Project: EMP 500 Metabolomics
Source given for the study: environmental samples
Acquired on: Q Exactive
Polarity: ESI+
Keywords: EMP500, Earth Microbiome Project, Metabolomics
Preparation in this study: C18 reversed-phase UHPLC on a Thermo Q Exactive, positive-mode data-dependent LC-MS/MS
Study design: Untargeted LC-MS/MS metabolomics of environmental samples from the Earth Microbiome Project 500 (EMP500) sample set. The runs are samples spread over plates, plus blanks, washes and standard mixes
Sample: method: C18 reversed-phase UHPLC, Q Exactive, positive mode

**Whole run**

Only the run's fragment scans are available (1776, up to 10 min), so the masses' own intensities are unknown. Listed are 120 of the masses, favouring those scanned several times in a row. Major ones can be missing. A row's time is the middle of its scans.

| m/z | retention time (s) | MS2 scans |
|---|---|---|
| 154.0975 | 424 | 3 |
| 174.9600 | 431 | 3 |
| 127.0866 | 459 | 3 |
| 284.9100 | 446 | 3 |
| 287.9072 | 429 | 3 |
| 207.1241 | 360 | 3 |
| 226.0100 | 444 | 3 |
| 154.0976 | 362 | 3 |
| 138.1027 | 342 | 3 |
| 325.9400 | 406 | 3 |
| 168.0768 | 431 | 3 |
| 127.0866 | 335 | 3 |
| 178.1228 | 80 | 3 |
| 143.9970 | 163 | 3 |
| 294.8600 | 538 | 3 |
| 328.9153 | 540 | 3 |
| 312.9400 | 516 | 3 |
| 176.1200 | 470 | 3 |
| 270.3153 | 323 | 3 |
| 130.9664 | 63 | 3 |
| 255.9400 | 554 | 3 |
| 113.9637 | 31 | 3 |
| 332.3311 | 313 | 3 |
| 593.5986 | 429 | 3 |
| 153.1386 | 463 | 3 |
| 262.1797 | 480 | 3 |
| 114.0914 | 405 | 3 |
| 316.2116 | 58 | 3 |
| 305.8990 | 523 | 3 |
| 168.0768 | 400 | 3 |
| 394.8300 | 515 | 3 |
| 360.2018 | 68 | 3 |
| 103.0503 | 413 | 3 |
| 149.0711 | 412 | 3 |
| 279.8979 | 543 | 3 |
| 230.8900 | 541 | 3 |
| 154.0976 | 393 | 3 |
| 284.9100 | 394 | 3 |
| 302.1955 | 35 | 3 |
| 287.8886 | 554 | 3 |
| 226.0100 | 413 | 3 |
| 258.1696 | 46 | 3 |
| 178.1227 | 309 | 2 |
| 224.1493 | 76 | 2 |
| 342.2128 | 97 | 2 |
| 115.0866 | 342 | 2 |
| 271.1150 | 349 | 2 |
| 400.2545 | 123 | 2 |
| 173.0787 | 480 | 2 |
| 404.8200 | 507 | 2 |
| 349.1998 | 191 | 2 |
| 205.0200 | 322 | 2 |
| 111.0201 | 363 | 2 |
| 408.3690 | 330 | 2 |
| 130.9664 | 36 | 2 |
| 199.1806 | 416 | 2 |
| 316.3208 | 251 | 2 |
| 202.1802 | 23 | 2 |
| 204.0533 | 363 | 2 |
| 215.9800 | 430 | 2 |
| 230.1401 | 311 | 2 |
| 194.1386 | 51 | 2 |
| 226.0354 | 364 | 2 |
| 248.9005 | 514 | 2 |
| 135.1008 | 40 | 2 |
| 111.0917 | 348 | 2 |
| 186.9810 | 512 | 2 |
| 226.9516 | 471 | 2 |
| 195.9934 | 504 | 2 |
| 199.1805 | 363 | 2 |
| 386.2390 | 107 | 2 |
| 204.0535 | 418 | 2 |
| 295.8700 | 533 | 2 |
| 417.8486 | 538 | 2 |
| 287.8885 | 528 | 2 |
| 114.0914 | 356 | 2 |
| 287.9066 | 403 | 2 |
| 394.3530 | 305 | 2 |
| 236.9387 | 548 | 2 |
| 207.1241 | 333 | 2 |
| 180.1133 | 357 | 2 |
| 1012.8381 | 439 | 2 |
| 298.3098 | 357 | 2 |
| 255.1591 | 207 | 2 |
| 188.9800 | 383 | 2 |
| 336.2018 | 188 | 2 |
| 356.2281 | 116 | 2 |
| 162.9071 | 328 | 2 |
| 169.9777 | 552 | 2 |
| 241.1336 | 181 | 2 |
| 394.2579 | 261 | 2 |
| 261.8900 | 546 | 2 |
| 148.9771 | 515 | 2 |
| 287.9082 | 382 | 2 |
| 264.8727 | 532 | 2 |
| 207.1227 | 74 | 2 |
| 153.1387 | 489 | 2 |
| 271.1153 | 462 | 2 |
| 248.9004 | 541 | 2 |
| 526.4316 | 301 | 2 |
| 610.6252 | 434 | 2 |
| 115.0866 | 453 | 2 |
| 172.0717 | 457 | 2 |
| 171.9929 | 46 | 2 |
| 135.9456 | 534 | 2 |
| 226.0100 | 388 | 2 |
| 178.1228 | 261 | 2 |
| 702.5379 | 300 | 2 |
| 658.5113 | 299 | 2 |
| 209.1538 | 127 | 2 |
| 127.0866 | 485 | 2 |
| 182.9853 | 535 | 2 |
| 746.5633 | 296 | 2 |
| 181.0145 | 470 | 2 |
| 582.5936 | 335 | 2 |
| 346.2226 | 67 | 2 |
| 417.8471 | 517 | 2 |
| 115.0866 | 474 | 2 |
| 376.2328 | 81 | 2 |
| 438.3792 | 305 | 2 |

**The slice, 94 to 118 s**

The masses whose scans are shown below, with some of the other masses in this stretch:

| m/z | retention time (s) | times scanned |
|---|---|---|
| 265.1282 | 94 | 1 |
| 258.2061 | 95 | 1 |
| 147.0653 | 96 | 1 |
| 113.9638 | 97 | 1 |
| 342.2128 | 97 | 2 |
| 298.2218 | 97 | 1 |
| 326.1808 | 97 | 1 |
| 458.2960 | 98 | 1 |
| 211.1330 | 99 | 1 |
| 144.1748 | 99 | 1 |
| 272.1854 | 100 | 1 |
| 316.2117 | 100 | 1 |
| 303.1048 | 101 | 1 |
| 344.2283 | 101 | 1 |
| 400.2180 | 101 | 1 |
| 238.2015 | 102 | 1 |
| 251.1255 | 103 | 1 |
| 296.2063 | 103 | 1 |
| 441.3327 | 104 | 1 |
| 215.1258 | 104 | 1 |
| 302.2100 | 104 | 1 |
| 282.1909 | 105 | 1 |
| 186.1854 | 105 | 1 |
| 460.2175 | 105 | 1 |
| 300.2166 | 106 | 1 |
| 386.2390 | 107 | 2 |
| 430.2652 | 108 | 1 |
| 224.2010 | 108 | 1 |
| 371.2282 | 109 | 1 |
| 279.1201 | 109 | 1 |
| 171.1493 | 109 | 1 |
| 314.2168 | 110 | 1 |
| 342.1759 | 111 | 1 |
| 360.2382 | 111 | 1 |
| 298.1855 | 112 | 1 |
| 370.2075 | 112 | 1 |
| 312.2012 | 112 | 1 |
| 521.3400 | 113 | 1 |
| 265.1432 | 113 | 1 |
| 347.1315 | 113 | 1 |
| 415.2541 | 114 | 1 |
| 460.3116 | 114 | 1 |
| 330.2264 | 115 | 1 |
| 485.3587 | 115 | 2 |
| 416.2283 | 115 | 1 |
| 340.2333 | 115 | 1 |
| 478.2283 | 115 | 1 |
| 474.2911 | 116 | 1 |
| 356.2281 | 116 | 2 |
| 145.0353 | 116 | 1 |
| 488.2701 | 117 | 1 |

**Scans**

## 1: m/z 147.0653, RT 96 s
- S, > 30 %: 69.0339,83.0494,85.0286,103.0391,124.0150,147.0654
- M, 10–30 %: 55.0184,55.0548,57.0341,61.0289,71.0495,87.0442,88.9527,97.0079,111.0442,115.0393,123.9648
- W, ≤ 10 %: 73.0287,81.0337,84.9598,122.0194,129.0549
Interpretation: The ion is C6H11O4+.
Peak assignments: 147.0654: C6H11O4+ (precursor); 129.0549: C6H9O3+ loss of H2O; 115.0393: C5H7O3+ loss of CH4O; 111.0442: C6H7O2+ loss of 2 H2O; 103.0391: C4H7O3+ loss of C2H4O; 87.0442: C4H7O2+ loss of C2H4O2; 85.0286: C4H5O2+ loss of C2H6O2; 83.0494: C5H7O+ loss of CH2O2 + H2O; 81.0337: C5H5O+; 73.0287: C3H5O2+ loss of C3H6O2; 71.0495: C4H7O+ loss of C2H4O3; 69.0339: C4H5O+ loss of C2H6O3; 61.0289: C2H5O2+ loss of C4H6O2; 57.0341: C3H5O+ loss of C3H6O3; 55.0548: C4H7+ loss of C2H4O4; 55.0184: C3H3O+ loss of C3H8O3

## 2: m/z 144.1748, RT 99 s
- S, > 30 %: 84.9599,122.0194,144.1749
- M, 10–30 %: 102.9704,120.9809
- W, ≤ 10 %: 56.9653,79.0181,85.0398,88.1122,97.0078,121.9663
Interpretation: Tentative composition C9H22N+. The call may need more than this one scan. Some main peaks are unassigned, so the spectrum may be mixed.

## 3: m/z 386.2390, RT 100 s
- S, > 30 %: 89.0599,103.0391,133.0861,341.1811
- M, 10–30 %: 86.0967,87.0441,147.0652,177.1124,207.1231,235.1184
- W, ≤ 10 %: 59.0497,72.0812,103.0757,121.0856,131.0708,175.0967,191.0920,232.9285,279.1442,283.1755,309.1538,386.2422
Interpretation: Ion C16H36NO9+, likely [M+NH4]+ of C16H32O9; structure open.
Peak assignments: 386.2422: C16H36NO9+ (precursor); 341.1811: C14H29O9+ loss of C2H7N; 207.1231: C9H19O5+; 191.0920: C8H15O5+; 177.1124: C8H17O4+; 147.0652: C6H11O4+; 133.0861: C6H13O3+; 131.0708: C6H11O3+; 103.0391: C4H7O3+; 89.0599: C4H9O2+; 87.0441: C4H7O2+; 59.0497: C3H7O+
Candidates for C16H32O9 [M+NH4]+, with the chance of each: CCOC(=O)COCCOCCOCCOCCOCCOCCO (0.14); none of these (0.86)

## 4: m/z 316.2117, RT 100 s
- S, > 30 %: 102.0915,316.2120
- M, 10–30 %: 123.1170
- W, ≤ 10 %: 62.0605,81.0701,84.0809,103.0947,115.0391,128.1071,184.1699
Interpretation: Ion C16H30NO5+, likely [M+H]+ of C16H29NO5; structure open. Class: Fatty Acyls.
Peak assignments: 316.2120: C16H30NO5+ (precursor); 123.1170: C9H15+; 115.0391: C5H7O3+; 102.0915: C5H12NO+; 81.0701: C6H9+; 62.0605: C2H8NO+
Candidates for C16H29NO5 [M+H]+, with the chance of each: COC(=O)CCC(=O)OCCN1C(C)(C)CC(O)CC1(C)C (0.11); CC1(C)CC(OC(=O)CCCC(=O)O)CC(C)(C)N1CCO (in silico) (0.03); COC(=O)CCC(=O)OC1CC(C)(C)N(CCO)C(C)(C)C1 (in silico) (0.03); none of these (0.83)

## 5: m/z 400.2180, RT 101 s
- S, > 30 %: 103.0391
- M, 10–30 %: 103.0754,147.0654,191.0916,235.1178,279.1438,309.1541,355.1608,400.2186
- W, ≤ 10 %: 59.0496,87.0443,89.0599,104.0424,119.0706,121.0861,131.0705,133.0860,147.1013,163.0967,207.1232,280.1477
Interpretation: Ion C16H34NO10+, likely [M+NH4]+ of C16H30O10; structure open. Class: Carboxylic acids and derivatives.
Peak assignments: 400.2186: C16H34NO10+ (precursor); 355.1608: C14H27O10+ loss of C2H7N; 309.1541: C13H25O8+ loss of C3H9NO2; 279.1438: C12H23O7+; 235.1178: C10H19O6+; 207.1232: C9H19O5+; 191.0916: C8H15O5+; 163.0967: C7H15O4+; 147.0654: C6H11O4+; 133.0860: C6H13O3+; 131.0705: C6H11O3+; 121.0861: C5H13O3+; 103.0754: C5H11O2+; 103.0391: C4H7O3+; 89.0599: C4H9O2+; 87.0443: C4H7O2+; 59.0496: C3H7O+
Candidates for C16H30O10 [M+NH4]+, with the chance of each: COC(=O)CCOCCOCCOCCOCCOCCOCC(=O)O (0.14); CCOC(=O)COCCOCCOCCOCCOCCOCC(=O)O (in silico) (0.11); none of these (0.75)

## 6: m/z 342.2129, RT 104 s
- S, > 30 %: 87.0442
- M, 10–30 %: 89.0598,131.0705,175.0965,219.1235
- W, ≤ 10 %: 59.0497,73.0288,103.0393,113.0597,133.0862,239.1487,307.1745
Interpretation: Ion C14H32NO8+, likely [M+NH4]+ of C14H28O8; structure open.
Peak assignments: 307.1745: C14H27O7+ loss of H2O + NH3; 239.1487: C10H23O6+; 175.0965: C8H15O4+; 133.0862: C6H13O3+; 131.0705: C6H11O3+; 113.0597: C6H9O2+; 103.0393: C4H7O3+; 89.0598: C4H9O2+; 87.0442: C4H7O2+; 73.0288: C3H5O2+
Candidates for C14H28O8 [M+NH4]+, with the chance of each: formylmethyl hexaethylene glycol, O=CCOCCOCCOCCOCCOCCOCCO (0.20); O=C(O)CCCOCCOCCOCCOCCOCCO (in silico) (0.04); 1,4,7,10,13,16-hexaoxacycloicosane-18,19-diol, OC1COCCOCCOCCOCCOCCOCC1O (0.04); none of these (0.72)

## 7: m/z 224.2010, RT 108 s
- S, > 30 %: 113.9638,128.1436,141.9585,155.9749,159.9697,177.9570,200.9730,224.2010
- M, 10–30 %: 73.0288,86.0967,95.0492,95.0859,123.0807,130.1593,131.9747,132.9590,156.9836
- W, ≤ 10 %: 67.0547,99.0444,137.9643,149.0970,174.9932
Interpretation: Ion C14H26NO+, likely [M+H]+ of C14H25NO; structure open. Some main peaks are unassigned, so the spectrum may be mixed.

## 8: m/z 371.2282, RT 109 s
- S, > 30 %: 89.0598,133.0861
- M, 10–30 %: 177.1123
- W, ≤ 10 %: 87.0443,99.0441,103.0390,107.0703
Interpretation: Likely Octaethylene glycol, OCCOCCOCCOCCOCCOCCOCCOCCO (C16H34O9, [M+H]+). Class: Organooxygen compounds.
Peak assignments: 177.1123: C8H17O4+ (*CCOCCOCCOCCO); 133.0861: C6H13O3+ (*CCOCCOCCO); 103.0390: C4H7O3+; 99.0441: C5H7O2+; 89.0598: C4H9O2+ (*CCOCCO); 87.0443: C4H7O2+
Candidates for C16H34O9 [M+H]+, with the chance of each: Octaethylene glycol, OCCOCCOCCOCCOCCOCCOCCOCCO (0.73); none of these (0.27)

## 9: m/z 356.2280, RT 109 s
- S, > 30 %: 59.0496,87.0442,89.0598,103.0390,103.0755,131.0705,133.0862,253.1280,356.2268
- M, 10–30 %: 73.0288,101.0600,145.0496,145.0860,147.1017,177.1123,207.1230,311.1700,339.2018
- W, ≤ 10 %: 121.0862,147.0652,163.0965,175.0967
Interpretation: Ion C15H34NO8+, likely [M+NH4]+ of C15H30O8; structure open.
Peak assignments: 356.2268: C15H34NO8+ (precursor); 339.2018: C15H31O8+ loss of NH3; 311.1700: C13H27O8+ loss of C2H7N; 253.1280: C10H21O7+; 207.1230: C9H19O5+; 177.1123: C8H17O4+; 175.0967: C8H15O4+; 163.0965: C7H15O4+; 147.1017: C7H15O3+; 147.0652: C6H11O4+; 145.0860: C7H13O3+; 145.0496: C6H9O4+; 133.0862: C6H13O3+; 131.0705: C6H11O3+; 121.0862: C5H13O3+; 103.0755: C5H11O2+; 103.0390: C4H7O3+; 101.0600: C5H9O2+; 89.0598: C4H9O2+; 87.0442: C4H7O2+; 73.0288: C3H5O2+; 59.0496: C3H7O+
Candidates for C15H30O8 [M+NH4]+, with the chance of each: COCCOCCOCCOCCOCCOCCC(=O)OC (0.40); COCCOCCOCCOCCOCCOCCOCC=O (0.04); none of these (0.56)

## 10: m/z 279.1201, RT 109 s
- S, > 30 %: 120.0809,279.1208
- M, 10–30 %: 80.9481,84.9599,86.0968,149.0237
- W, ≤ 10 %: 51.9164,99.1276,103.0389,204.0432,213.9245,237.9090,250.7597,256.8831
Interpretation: Small ions: 120.0809 C8H10N+, 86.0968 C5H12N+. Often a marker: 120.0809 (phenylalanine immonium), 86.0968 (leucine or isoleucine immonium); isomers are possible.

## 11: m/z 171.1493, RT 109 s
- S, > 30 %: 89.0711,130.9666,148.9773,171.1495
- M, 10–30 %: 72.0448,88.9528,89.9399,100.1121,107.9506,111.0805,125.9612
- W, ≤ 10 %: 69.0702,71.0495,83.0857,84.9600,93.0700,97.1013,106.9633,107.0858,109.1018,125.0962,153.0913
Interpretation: Tentative composition C9H19N2O+. Some main peaks are unassigned, so the spectrum may be mixed.

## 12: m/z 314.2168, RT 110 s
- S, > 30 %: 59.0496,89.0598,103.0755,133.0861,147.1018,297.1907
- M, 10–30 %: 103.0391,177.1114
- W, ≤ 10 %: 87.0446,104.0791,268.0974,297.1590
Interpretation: Likely hexaethylene glycol monomethyl ether, COCCOCCOCCOCCOCCOCCO (C13H28O7, [M+NH4]+). Class: Organooxygen compounds.
Peak assignments: 297.1907: C13H29O7+ loss of NH3; 147.1018: C7H15O3+ (*CCOCCOCCOC); 133.0861: C6H13O3+; 103.0755: C5H11O2+ (*CCOCCOC); 103.0391: C4H7O3+; 89.0598: C4H9O2+; 59.0496: C3H7O+
Candidates for C13H28O7 [M+NH4]+, with the chance of each: hexaethylene glycol monomethyl ether, COCCOCCOCCOCCOCCOCCO (0.78); none of these (0.22)

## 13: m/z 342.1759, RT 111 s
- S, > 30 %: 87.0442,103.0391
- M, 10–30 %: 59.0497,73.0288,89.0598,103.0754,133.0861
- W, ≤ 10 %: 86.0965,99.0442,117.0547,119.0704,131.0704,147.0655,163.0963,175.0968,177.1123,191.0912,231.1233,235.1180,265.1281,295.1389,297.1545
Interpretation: Ion C13H28NO9+, likely [M+NH4]+ of C13H24O9; structure open. Class: Carboxylic acids and derivatives.
Peak assignments: 297.1545: C12H25O8+ loss of CH3NO; 295.1389: C12H23O8+ loss of CH5NO; 265.1281: C11H21O7+ loss of C2H7NO2; 235.1180: C10H19O6+; 191.0912: C8H15O5+; 177.1123: C8H17O4+; 175.0968: C8H15O4+; 163.0963: C7H15O4+; 147.0655: C6H11O4+; 133.0861: C6H13O3+; 131.0704: C6H11O3+; 117.0547: C5H9O3+; 103.0754: C5H11O2+; 103.0391: C4H7O3+; 99.0442: C5H7O2+; 89.0598: C4H9O2+; 87.0442: C4H7O2+; 73.0288: C3H5O2+; 59.0497: C3H7O+
Candidates for C13H24O9 [M+NH4]+, with the chance of each: COC(=O)COCCOCCOCCOCCOCC(=O)O (0.16); none of these (0.84)

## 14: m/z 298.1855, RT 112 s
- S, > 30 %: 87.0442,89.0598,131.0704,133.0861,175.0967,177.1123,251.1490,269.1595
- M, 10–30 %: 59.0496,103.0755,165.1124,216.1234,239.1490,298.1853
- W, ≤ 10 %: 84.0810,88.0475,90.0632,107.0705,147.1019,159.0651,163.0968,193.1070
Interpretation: Ion C12H28NO7+, likely [M+NH4]+ of C12H24O7; structure open.
Peak assignments: 298.1853: C12H28NO7+ (precursor); 269.1595: C11H25O7+ loss of CH3N; 251.1490: C11H23O6+ loss of CH5NO; 239.1490: C10H23O6+ loss of C2H5NO; 216.1234: C10H18NO4+; 177.1123: C8H17O4+; 165.1124: C7H17O4+; 163.0968: C7H15O4+; 159.0651: C7H11O4+; 133.0861: C6H13O3+; 131.0704: C6H11O3+; 103.0755: C5H11O2+; 89.0598: C4H9O2+; 87.0442: C4H7O2+; 59.0496: C3H7O+

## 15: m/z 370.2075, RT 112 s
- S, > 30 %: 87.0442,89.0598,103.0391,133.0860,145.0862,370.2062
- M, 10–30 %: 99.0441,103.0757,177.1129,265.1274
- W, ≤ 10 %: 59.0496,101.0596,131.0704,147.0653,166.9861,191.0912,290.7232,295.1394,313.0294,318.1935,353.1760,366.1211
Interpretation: Tentative composition C15H32NO9+. A better scan would help confirm this.
Peak assignments: 370.2062: C15H32NO9+ (precursor); 295.1394: C12H23O8+ loss of C3H9NO; 191.0912: C8H15O5+; 177.1129: C8H17O4+; 147.0653: C6H11O4+; 145.0862: C7H13O3+; 133.0860: C6H13O3+; 131.0704: C6H11O3+; 103.0757: C5H11O2+; 103.0391: C4H7O3+; 101.0596: C5H9O2+; 99.0441: C5H7O2+; 89.0598: C4H9O2+; 87.0442: C4H7O2+; 59.0496: C3H7O+

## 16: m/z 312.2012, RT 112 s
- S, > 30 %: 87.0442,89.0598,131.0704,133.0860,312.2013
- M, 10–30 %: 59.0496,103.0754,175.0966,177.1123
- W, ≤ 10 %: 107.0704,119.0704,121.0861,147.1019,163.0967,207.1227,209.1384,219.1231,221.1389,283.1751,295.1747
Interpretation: Ion C13H30NO7+, likely [M+NH4]+ of C13H26O7; structure open.
Peak assignments: 312.2013: C13H30NO7+ (precursor); 295.1747: C13H27O7+ loss of NH3; 219.1231: C10H19O5+; 209.1384: C9H21O5+; 207.1227: C9H19O5+; 177.1123: C8H17O4+; 133.0860: C6H13O3+; 131.0704: C6H11O3+; 121.0861: C5H13O3+; 119.0704: C5H11O3+; 107.0704: C4H11O3+; 103.0754: C5H11O2+; 89.0598: C4H9O2+; 87.0442: C4H7O2+; 59.0496: C3H7O+
Candidates for C13H26O7 [M+NH4]+, with the chance of each: COCCOCCOCCOCCOCCC(=O)OC (0.29); OCCOCCOCCOCCOCCOCC1CO1 (0.04); COCCOCCOCCOCCOCCOCC=O (0.04); none of these (0.63)

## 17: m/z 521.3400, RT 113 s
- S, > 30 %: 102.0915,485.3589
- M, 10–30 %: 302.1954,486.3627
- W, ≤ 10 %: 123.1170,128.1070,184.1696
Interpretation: Small ions: 128.1070 C7H14NO+, 123.1170 C9H15+, 102.0915 C5H12NO+.

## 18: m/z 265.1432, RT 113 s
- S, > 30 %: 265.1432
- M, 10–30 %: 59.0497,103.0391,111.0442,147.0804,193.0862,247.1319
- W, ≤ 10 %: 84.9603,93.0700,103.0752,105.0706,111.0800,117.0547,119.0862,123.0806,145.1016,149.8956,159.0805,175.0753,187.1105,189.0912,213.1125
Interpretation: Precursor loses H2O to 247.1319, C6H10O4 to 119.0862. Formula candidates: C15H21O4+ 0.85. Under C15H21O4+: assigned ions: 213.1125 C11H17O4+, 193.0862 C11H13O3+, 189.0912 C12H13O2+, 175.0753 C11H11O2+, 159.0805 C11H11O+, 147.0804 C10H11O+, 145.1016 C11H13+, 123.0806 C8H11O+, 119.0862 C9H11+, 117.0547 C5H9O3+, 111.0800 C7H11O+, 111.0442 C6H7O2+, 105.0706 C8H9+, 103.0752 C5H11O2+, 103.0391 C4H7O3+, 93.0700 C7H9+, 59.0497 C3H7O+.

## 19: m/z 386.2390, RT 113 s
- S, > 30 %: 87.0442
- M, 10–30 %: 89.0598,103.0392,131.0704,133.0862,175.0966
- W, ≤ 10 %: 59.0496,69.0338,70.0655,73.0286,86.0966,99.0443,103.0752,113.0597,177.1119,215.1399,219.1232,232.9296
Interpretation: Ion C16H36NO9+, likely [M+NH4]+ of C16H32O9; structure open.
Peak assignments: 175.0966: C8H15O4+; 133.0862: C6H13O3+; 131.0704: C6H11O3+; 113.0597: C6H9O2+; 103.0392: C4H7O3+; 89.0598: C4H9O2+; 87.0442: C4H7O2+; 73.0286: C3H5O2+

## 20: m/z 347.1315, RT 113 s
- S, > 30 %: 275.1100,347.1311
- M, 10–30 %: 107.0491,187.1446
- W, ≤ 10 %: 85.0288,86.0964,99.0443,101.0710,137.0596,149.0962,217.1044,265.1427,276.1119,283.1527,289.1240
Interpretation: Elutes with scan 13, and together they fit one molecule, C13H24O9, as [M+NH4]+ there and [M+Na]+ here. So this ion is probably C13H24NaO9+.
Peak assignments: 347.1311: C13H24NaO9+ (precursor); 275.1100: C10H20NaO7+ loss of C3H4O2; 137.0596: C8H9O2+; 107.0491: C7H7O+
Candidates for C13H24O9 [M+Na]+, with the chance of each: CC(OCCOCCOCCOCCOCC(=O)O)C(=O)O (in silico) (0.06); COC(=O)COCCOCCOCCOCCOCC(=O)O (0.04); none of these (0.90)

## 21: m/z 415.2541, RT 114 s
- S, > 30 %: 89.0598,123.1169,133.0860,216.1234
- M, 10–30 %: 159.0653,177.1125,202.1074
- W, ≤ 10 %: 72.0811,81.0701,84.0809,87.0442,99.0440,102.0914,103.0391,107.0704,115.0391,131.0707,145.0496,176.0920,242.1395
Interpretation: The ion is C18H39O10+. Class: Organooxygen compounds.
Peak assignments: 177.1125: C8H17O4+; 159.0653: C7H11O4+; 145.0496: C6H9O4+; 133.0860: C6H13O3+; 123.1169: C9H15+; 115.0391: C5H7O3+; 103.0391: C4H7O3+; 99.0440: C5H7O2+; 89.0598: C4H9O2+; 87.0442: C4H7O2+; 81.0701: C6H9+

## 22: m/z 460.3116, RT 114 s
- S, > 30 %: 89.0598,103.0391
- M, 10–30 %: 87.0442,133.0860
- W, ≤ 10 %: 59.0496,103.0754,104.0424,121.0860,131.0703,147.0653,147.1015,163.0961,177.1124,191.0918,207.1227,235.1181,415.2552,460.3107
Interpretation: Ion C20H46NO10+, likely [M+NH4]+ of C20H42O10; structure open. Class: Organooxygen compounds.
Peak assignments: 460.3107: C20H46NO10+ (precursor); 415.2552: C18H39O10+ loss of C2H7N; 235.1181: C10H19O6+; 191.0918: C8H15O5+; 177.1124: C8H17O4+; 147.0653: C6H11O4+; 133.0860: C6H13O3+; 131.0703: C6H11O3+; 103.0754: C5H11O2+; 103.0391: C4H7O3+; 89.0598: C4H9O2+; 87.0442: C4H7O2+; 59.0496: C3H7O+
Candidates for C20H42O10 [M+NH4]+, with the chance of each: PEG-10EO, CCOCCOCCOCCOCCOCCOCCOCCOCCOCCO (0.12); none of these (0.88)

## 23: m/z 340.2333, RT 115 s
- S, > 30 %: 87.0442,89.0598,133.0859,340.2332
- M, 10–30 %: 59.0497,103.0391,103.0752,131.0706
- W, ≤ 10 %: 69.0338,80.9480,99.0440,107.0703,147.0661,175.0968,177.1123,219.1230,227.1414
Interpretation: Tentative composition C15H34NO7+. This ion alone may not settle the call.
Peak assignments: 340.2332: C15H34NO7+ (precursor); 177.1123: C8H17O4+; 175.0968: C8H15O4+; 147.0661: C6H11O4+; 133.0859: C6H13O3+; 131.0706: C6H11O3+; 107.0703: C4H11O3+; 103.0752: C5H11O2+; 103.0391: C4H7O3+; 99.0440: C5H7O2+; 89.0598: C4H9O2+; 87.0442: C4H7O2+; 69.0338: C4H5O+; 59.0497: C3H7O+

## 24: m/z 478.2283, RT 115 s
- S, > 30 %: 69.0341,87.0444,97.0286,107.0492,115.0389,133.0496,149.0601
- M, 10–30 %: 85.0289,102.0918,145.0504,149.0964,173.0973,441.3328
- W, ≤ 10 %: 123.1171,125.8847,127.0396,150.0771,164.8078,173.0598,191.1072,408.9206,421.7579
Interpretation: The ion is C21H36NO11+. Class: Fatty Acyls.
Peak assignments: 191.1072: C12H15O2+; 173.0973: C12H13O+; 173.0598: C11H9O2+; 150.0771: C5H12NO4+; 149.0964: C10H13O+; 149.0601: C9H9O2+; 145.0504: C6H9O4+; 133.0496: C5H9O4+; 127.0396: C6H7O3+; 123.1171: C9H15+; 115.0389: C5H7O3+; 107.0492: C7H7O+; 97.0286: C5H5O2+; 87.0444: C4H7O2+; 85.0289: C4H5O2+; 69.0341: C4H5O+

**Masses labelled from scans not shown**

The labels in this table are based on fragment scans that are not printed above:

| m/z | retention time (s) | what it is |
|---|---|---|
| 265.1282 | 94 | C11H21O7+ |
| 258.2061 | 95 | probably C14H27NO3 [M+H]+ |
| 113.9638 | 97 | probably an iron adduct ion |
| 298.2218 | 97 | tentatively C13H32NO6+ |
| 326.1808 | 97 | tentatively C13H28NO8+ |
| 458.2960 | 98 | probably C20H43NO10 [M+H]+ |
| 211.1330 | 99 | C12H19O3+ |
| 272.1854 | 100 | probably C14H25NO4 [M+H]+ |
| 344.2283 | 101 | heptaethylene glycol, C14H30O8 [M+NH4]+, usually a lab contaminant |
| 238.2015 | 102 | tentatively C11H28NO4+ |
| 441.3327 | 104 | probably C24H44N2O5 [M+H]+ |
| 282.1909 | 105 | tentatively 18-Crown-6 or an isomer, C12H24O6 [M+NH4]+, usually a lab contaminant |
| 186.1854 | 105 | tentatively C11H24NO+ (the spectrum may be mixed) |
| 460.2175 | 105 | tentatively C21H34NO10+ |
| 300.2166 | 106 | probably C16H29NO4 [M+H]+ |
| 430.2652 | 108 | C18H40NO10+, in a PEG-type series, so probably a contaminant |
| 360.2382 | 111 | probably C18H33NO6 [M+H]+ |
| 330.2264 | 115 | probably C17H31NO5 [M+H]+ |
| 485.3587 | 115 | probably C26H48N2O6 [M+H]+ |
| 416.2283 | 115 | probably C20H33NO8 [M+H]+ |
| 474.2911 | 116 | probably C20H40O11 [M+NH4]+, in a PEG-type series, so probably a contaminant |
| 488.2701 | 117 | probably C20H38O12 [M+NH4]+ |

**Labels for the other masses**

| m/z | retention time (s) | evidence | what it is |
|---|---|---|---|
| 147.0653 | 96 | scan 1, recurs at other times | C6H11O4+ (perhaps background, or a peak's tail) |
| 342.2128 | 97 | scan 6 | probably C14H28O8 [M+NH4]+, in a PEG-type series, so probably a contaminant |
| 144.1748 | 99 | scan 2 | tentatively C9H22N+ (the spectrum may be mixed) |
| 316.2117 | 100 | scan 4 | probably C16H29NO5 [M+H]+ |
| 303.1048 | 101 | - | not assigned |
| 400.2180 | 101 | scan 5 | probably C16H30O10 [M+NH4]+ |
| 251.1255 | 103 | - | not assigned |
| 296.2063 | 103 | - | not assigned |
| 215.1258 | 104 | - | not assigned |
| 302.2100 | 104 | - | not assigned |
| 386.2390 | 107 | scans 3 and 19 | probably C16H32O9 [M+NH4]+, in a PEG-type series, so probably a contaminant |
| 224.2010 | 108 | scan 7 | probably C14H25NO [M+H]+ (the spectrum may be mixed) |
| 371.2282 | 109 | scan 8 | likely Octaethylene glycol, C16H34O9 [M+H]+, usually a lab contaminant |
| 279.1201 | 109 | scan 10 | not assigned |
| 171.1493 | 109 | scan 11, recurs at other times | tentatively C9H19N2O+ (the spectrum may be mixed) (perhaps background, or a peak's tail) |
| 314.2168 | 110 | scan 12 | likely hexaethylene glycol monomethyl ether, C13H28O7 [M+NH4]+, usually a lab contaminant |
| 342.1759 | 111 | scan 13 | probably C13H24O9 [M+NH4]+ |
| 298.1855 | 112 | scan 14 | probably C12H24O7 [M+NH4]+, in a PEG-type series, so probably a contaminant |
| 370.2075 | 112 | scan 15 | tentatively C15H32NO9+ |
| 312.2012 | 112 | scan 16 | probably C13H26O7 [M+NH4]+, in a PEG-type series, so probably a contaminant |
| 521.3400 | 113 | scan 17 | not assigned |
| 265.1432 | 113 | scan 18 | not assigned |
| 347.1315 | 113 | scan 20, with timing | probably [M+Na]+ of the molecule that gives 342.1759 (C13H24O9) |
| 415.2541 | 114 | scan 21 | C18H39O10+ |
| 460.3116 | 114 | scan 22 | probably C20H42O10 [M+NH4]+ |
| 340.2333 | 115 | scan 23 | tentatively C15H34NO7+ |
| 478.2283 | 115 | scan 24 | C21H36NO11+ |
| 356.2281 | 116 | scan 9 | probably C15H30O8 [M+NH4]+, in a PEG-type series, so probably a contaminant |
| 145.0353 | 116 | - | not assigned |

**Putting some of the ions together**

- At 111 s, 2 masses probably come from one molecule, C13H24O9: 342.1759 [M+NH4]+ and 347.1315 [M+Na]+.